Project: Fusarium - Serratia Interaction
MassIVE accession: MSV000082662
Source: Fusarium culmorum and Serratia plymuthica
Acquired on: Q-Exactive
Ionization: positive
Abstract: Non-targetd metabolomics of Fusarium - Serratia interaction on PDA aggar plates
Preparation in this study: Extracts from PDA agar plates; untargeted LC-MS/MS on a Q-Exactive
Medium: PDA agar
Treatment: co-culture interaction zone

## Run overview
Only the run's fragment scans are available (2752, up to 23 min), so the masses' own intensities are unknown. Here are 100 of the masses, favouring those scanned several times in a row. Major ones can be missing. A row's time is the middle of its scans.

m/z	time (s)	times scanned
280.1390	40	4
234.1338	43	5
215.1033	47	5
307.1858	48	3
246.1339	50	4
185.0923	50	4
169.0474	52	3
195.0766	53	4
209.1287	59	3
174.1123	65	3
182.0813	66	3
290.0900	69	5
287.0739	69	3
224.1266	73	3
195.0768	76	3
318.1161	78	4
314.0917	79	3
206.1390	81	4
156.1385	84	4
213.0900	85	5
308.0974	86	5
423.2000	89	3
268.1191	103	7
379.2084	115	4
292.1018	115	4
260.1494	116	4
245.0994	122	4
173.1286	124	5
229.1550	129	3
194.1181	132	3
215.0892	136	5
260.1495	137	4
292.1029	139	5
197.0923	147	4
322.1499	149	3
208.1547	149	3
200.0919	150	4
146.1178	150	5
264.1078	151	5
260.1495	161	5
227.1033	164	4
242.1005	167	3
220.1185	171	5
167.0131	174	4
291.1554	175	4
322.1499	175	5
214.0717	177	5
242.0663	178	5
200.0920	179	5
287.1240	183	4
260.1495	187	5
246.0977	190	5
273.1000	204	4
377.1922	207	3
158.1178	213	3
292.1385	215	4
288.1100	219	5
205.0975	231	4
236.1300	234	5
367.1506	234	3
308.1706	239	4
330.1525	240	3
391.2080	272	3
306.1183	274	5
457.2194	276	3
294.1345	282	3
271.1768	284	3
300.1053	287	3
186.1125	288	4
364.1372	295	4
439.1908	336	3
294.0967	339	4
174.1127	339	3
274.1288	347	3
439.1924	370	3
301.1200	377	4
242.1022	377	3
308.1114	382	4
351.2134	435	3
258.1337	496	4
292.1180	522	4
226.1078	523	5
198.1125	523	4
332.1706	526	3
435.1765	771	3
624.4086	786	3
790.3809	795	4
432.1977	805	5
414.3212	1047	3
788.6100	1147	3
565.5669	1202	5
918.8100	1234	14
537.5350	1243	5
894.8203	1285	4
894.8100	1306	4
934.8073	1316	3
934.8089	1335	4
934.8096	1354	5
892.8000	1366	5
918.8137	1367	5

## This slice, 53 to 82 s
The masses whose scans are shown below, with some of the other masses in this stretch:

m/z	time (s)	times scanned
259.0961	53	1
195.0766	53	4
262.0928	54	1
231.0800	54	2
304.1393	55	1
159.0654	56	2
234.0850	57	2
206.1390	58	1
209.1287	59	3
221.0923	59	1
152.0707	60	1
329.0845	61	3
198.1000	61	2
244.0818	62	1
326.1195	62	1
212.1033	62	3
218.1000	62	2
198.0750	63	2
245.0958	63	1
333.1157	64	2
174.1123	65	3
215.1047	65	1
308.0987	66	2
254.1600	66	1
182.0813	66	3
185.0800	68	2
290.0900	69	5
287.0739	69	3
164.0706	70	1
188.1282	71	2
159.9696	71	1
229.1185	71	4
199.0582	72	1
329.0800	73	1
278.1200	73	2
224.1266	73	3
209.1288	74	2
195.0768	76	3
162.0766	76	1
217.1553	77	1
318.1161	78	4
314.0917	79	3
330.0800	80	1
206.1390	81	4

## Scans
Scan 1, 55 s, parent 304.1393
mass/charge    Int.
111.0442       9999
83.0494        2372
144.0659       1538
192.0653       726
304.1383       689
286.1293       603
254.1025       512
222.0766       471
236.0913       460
Ion formula C13H22NO7+; adduct and structure open. Class: Organooxygen compounds.
Fragment ions:
83.0494: C5H7O+
111.0442: C6H7O2+
144.0659: C6H10NO3+
192.0653: C10H10NO3+
222.0766: C11H12NO4+
236.0913: C12H14NO4+
254.1025: C12H16NO5+
286.1293: C13H20NO6+ (loss of H2O)
304.1383: C13H22NO7+ precursor

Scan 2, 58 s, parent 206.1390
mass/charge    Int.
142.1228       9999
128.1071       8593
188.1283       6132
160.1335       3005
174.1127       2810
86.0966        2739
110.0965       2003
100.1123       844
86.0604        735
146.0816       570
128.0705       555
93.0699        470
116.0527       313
Likely formula C9H19NO4 ([M+H]+, ion C9H20NO4+). Class: Carboxylic acids and derivatives.
Candidates for C9H19NO4 [M+H]+, with the chance of each:
CC(C)CC(NC(C)C(O)O)C(=O)O, p=24%
something else, p=76%
Fragment ions:
86.0604: C4H8NO+
86.0966: C5H12N+
93.0699: C7H9+
100.1123: C6H14N+
110.0965: C7H12N+
128.0705: C6H10NO2+
128.1071: C7H14NO+ (loss of C2H6O3)
142.1228: C8H16NO+ (loss of CH2O2 + H2O)
146.0816: C6H12NO3+ (loss of C3H8O)
160.1335: C8H18NO2+ (loss of CH2O2)
174.1127: C8H16NO3+ (loss of CH4O)
188.1283: C9H18NO3+ (loss of H2O)

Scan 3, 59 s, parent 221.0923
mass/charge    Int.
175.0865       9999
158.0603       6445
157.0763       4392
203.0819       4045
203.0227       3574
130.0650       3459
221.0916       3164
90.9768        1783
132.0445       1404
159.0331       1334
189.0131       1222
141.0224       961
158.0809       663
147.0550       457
[M+H]+ of C11H12N2O3; best candidate, uncertain: Oxindolylalanine, NC(CC1C(=O)Nc2ccccc21)C(=O)O.
Candidates for C11H12N2O3 [M+H]+, with the chance of each:
Oxindolylalanine, NC(CC1C(=O)Nc2ccccc21)C(=O)O, p=60%
O=C(O)C1CC2c3ccccc3NOC2N1, p=4%
2-(3-amino-2-oxo-3,4-dihydro-1H-quinolin-4-yl)acetic acid, NC1C(=O)Nc2ccccc2C1CC(=O)O, p=4%
O=C(O)C1CC2(O)c3ccccc3NC2N1, p=3%
something else, p=29%
Fragment ions:
130.0650: C9H8N+ (loss of C2H5NO3)
132.0445: C8H6NO+ (loss of C3H7NO2)
147.0550: C8H7N2O+ (loss of C3H6O2)
157.0763: C10H9N2+ (loss of CH2O2 + H2O)
158.0603: C10H8NO+ (loss of CH5NO2)
175.0865: C10H11N2O+ (loss of CH2O2)
203.0819: C11H11N2O2+ (loss of H2O)
221.0916: C11H13N2O3+ precursor

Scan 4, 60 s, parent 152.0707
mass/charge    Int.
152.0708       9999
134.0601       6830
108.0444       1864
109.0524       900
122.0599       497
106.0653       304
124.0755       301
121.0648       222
Likely formula C8H9NO2 ([M+H]+, ion C8H10NO2+).
Candidates for C8H9NO2 [M+H]+, with the chance of each:
2-(4-hydroxyanilino)acetaldehyde, O=CCNc1ccc(O)cc1, p=9%
2-(2-hydroxyanilino)acetaldehyde, O=CCNc1ccccc1O, p=5%
something else, p=86%
Fragment ions:
106.0653: C7H8N+ (loss of CH2O2)
108.0444: C6H6NO+ (loss of C2H4O)
109.0524: C6H7NO+•
122.0599: C7H8NO+ (loss of CH2O)
124.0755: C7H10NO+ (loss of CO)
134.0601: C8H8NO+ (loss of H2O)
152.0708: C8H10NO2+ precursor

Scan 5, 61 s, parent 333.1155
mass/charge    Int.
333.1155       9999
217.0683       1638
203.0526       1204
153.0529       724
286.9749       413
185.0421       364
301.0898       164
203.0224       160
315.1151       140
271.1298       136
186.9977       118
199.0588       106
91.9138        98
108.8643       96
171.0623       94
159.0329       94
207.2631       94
Likely formula C12H22O9 ([M+Na]+, ion C12H22NaO9+).
Fragment ions:
153.0529: C6H10NaO3+
171.0623: C6H12NaO4+
185.0421: C6H10NaO5+
199.0588: C7H12NaO5+
203.0526: C6H12NaO6+
217.0683: C7H14NaO6+
301.0898: C11H18NaO8+ (loss of CH4O)
333.1155: C12H22NaO9+ precursor

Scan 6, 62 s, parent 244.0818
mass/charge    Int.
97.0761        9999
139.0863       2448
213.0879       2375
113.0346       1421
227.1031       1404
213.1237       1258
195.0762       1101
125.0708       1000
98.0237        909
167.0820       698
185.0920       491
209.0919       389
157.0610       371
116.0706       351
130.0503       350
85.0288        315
Ion formula probably C10H14NO6+. This ion alone may not settle the call. Some main peaks are unassigned, so the spectrum may be mixed.

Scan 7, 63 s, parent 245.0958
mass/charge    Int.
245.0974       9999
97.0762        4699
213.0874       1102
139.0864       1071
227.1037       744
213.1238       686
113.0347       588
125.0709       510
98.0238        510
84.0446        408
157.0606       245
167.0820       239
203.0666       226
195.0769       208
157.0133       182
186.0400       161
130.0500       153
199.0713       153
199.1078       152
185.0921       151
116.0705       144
Formula candidates: C10H17N2O3S+ 0.55. If right, neutral C10H16N2O3S, [M+H]+. Assuming C10H17N2O3S+: assigned ions: 213.1238 C10H17N2O3+, 195.0769 C9H11N2O3+, 167.0820 C8H11N2O2+, 157.0606 C6H9N2O3+, 139.0864 C7H11N2O+, 125.0709 C6H9N2O+, 113.0347 C4H5N2O2+, 98.0238 C4H4NO2+, 97.0762 C5H9N2+, 84.0446 C4H6NO+. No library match.

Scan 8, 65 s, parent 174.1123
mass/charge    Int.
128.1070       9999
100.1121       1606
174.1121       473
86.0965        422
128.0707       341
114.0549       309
Ion formula C8H16NO3+; adduct and structure open. Class: Carboxylic acids and derivatives.
Fragment ions:
86.0965: C5H12N+ (loss of C3H4O3)
100.1121: C6H14N+ (loss of C2H2O3)
128.1070: C7H14NO+ (loss of CH2O2)
174.1121: C8H16NO3+ precursor

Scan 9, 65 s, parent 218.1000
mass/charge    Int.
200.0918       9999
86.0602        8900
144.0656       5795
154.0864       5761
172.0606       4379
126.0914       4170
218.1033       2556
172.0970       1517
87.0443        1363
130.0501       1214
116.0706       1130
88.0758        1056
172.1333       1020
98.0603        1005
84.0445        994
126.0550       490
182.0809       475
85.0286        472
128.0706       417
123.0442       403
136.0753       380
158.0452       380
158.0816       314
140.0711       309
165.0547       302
By mass alone: 144.0656 C6H10NO3+, 88.0758 C4H10NO+. No formula scored well. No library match.

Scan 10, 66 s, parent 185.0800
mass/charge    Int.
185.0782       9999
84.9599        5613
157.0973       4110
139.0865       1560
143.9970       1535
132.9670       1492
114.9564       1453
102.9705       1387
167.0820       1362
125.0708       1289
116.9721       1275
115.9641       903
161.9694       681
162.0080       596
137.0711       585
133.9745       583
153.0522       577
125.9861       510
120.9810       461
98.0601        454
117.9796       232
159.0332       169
By mass alone: 137.0711 C7H9N2O+. No formula scored well. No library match.

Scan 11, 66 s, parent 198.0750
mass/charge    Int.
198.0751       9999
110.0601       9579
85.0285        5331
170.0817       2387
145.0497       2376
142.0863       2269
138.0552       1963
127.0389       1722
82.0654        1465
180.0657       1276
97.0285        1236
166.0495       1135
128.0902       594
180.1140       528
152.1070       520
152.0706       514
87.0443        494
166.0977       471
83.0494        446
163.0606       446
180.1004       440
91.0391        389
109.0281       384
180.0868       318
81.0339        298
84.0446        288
Precursor loses CH4O to 166.0495. By mass alone: 170.0817 C8H12NO3+, 152.0706 C8H10NO2+, 142.0863 C7H12NO2+, 138.0552 C7H8NO2+, 127.0389 C6H7O3+, 110.0601 C6H8NO+, 97.0285 C5H5O2+, 87.0443 C4H7O2+, 85.0285 C4H5O2+, 82.0654 C5H8N+. No formula scored well. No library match.

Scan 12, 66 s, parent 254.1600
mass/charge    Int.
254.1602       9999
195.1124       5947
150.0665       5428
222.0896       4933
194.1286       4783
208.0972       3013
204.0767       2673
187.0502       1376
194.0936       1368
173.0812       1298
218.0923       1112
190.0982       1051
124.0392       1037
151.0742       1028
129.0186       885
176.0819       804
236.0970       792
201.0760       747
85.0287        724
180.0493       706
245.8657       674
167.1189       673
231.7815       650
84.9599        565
Likely formula C11H19N5O2 ([M+H]+, ion C11H20N5O2+). Class: Carboxylic acids and derivatives. A better scan would help confirm this.
Candidates for C11H19N5O2 [M+H]+, with the chance of each:
Verpacamide A, NC(N)=NCCCC1NC(=O)C2CCCN2C1=O, p=48%
something else, p=52%
Fragment ions:
85.0287: C4H5O2+
124.0392: C6H6NO2+
150.0665: C7H8N3O+
151.0742: C7H9N3O+•
167.1189: C9H15N2O+ (loss of C2H5N3O)
176.0819: C9H10N3O+
190.0982: C10H12N3O+
194.1286: C10H16N3O+ (loss of CH4N2O)
195.1124: C10H15N2O2+ (loss of CH5N3)
254.1602: C11H20N5O2+ precursor

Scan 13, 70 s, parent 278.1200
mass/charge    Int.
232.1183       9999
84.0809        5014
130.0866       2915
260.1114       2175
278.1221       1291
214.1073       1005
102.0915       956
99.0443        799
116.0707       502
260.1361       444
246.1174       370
By mass alone: 116.0707 C5H10NO2+, 102.0915 C5H12NO+, 99.0443 C5H7O2+, 84.0809 C5H10N+. Possible markers: 84.0809 (lysine or pipecolate immonium). No formula scored well. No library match.

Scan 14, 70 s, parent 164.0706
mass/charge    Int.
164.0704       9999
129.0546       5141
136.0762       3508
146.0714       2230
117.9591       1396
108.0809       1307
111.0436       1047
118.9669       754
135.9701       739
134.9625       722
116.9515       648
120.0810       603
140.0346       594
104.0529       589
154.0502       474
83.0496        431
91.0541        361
Ion formula probably C9H10NO2+.

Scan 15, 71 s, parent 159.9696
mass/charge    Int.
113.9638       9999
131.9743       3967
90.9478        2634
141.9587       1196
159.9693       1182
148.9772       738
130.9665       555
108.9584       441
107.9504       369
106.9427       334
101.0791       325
Likely inorganic or metal-containing ion.

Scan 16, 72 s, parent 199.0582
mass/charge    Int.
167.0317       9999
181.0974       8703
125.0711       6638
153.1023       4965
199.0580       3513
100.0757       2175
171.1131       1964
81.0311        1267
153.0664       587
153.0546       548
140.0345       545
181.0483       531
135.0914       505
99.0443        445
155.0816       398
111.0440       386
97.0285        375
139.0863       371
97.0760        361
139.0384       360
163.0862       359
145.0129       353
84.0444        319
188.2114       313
Ion formula probably C7H12NaO5+.

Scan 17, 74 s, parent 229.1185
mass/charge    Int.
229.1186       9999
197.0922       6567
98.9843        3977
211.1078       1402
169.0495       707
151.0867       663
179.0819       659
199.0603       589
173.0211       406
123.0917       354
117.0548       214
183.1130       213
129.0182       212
Likely formula C10H16N2O4 ([M+H]+, ion C10H17N2O4+).
Fragment ions:
123.0917: C7H11N2+
151.0867: C8H11N2O+ (loss of C2H6O3)
169.0495: C8H9O4+ (loss of C2H8N2)
179.0819: C9H11N2O2+
197.0922: C9H13N2O3+ (loss of CH4O)
211.1078: C10H15N2O3+ (loss of H2O)
229.1186: C10H17N2O4+ precursor

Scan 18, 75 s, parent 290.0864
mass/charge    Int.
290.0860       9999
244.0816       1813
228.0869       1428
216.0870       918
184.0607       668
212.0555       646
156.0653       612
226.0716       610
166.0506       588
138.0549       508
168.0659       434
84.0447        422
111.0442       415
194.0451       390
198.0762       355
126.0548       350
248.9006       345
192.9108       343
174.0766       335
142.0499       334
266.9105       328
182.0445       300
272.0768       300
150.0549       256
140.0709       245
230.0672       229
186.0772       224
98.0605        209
Ion formula probably C11H16NO8+.
Fragment ions:
84.0447: C4H6NO+
98.0605: C5H8NO+
111.0442: C6H7O2+
126.0548: C6H8NO2+
138.0549: C7H8NO2+
140.0709: C7H10NO2+
142.0499: C6H8NO3+
150.0549: C8H8NO2+
156.0653: C7H10NO3+
166.0506: C8H8NO3+
168.0659: C8H10NO3+
174.0766: C7H12NO4+
182.0445: C8H8NO4+
184.0607: C8H10NO4+
186.0772: C8H12NO4+
194.0451: C9H8NO4+
198.0762: C9H12NO4+ (loss of C2H4O4)
212.0555: C9H10NO5+ (loss of C2H6O3)
216.0870: C9H14NO5+ (loss of C2H2O3)
226.0716: C10H12NO5+ (loss of CH2O2 + H2O)
228.0869: C10H14NO5+ (loss of CH2O3)
244.0816: C10H14NO6+ (loss of CH2O2)
272.0768: C11H14NO7+ (loss of H2O)
290.0860: C11H16NO8+ precursor

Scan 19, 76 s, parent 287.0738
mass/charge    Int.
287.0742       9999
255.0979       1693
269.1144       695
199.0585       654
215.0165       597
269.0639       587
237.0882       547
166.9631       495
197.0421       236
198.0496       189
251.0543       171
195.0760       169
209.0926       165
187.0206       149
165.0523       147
Likely formula C10H16O8 ([M+Na]+, ion C10H16NaO8+).

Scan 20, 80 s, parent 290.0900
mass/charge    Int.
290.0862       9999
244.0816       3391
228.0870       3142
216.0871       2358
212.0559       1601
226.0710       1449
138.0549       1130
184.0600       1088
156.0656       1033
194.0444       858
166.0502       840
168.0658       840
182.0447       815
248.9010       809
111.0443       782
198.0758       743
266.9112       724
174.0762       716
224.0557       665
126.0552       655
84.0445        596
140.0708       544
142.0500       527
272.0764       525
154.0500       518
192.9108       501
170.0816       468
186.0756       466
By mass alone: 170.0816 C8H12NO3+, 168.0658 C8H10NO3+, 156.0656 C7H10NO3+, 154.0500 C7H8NO3+, 142.0500 C6H8NO3+, 140.0708 C7H10NO2+, 126.0552 C6H8NO2+, 111.0443 C6H7O2+, 84.0445 C4H6NO+. Possible markers: 84.0445 (glutamate or glutamine fragment). No formula scored well. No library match.

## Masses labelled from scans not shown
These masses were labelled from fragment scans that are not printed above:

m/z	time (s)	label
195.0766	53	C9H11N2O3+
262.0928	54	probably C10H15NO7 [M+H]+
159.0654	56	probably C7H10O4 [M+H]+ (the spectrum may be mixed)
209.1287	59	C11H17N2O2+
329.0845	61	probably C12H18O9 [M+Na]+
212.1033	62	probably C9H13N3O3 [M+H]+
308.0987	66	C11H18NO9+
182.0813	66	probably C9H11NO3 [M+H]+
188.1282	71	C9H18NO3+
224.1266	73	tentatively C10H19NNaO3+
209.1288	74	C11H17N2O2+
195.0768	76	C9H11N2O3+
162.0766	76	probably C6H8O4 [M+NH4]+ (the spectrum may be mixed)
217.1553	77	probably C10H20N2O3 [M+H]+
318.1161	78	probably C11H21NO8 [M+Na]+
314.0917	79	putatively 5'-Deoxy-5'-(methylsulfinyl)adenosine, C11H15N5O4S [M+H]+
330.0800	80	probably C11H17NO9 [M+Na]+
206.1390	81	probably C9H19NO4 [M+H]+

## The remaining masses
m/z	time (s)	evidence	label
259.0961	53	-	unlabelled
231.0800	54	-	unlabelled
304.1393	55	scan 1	C13H22NO7+
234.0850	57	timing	probably [M+Na]+ of the molecule that gives 212.1033 (C9H13N3O3)
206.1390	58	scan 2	probably C9H19NO4 [M+H]+
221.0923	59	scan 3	tentatively Oxindolylalanine, C11H12N2O3 [M+H]+
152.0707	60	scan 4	probably C8H9NO2 [M+H]+
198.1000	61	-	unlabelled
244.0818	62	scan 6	tentatively C10H14NO6+ (the spectrum may be mixed)
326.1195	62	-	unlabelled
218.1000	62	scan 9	unlabelled
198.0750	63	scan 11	unlabelled
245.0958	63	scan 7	unlabelled
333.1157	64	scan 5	probably C12H22O9 [M+Na]+
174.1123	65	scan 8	C8H16NO3+
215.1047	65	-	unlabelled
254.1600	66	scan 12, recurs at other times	probably C11H19N5O2 [M+H]+ (perhaps background, or a peak's tail)
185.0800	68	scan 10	unlabelled
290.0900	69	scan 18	tentatively C11H16NO8+
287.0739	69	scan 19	probably C10H16O8 [M+Na]+
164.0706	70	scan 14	tentatively C9H10NO2+
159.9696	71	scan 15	probably an inorganic or metal-containing ion
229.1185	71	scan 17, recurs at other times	probably C10H16N2O4 [M+H]+ (perhaps background, or a peak's tail)
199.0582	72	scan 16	tentatively C7H12NaO5+
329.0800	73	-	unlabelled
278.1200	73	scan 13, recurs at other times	unlabelled (perhaps background, or a peak's tail)

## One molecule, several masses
- At 62 s, 2 masses probably come from one molecule, C9H13N3O3: 212.1033 [M+H]+ and 234.0850 [M+Na]+.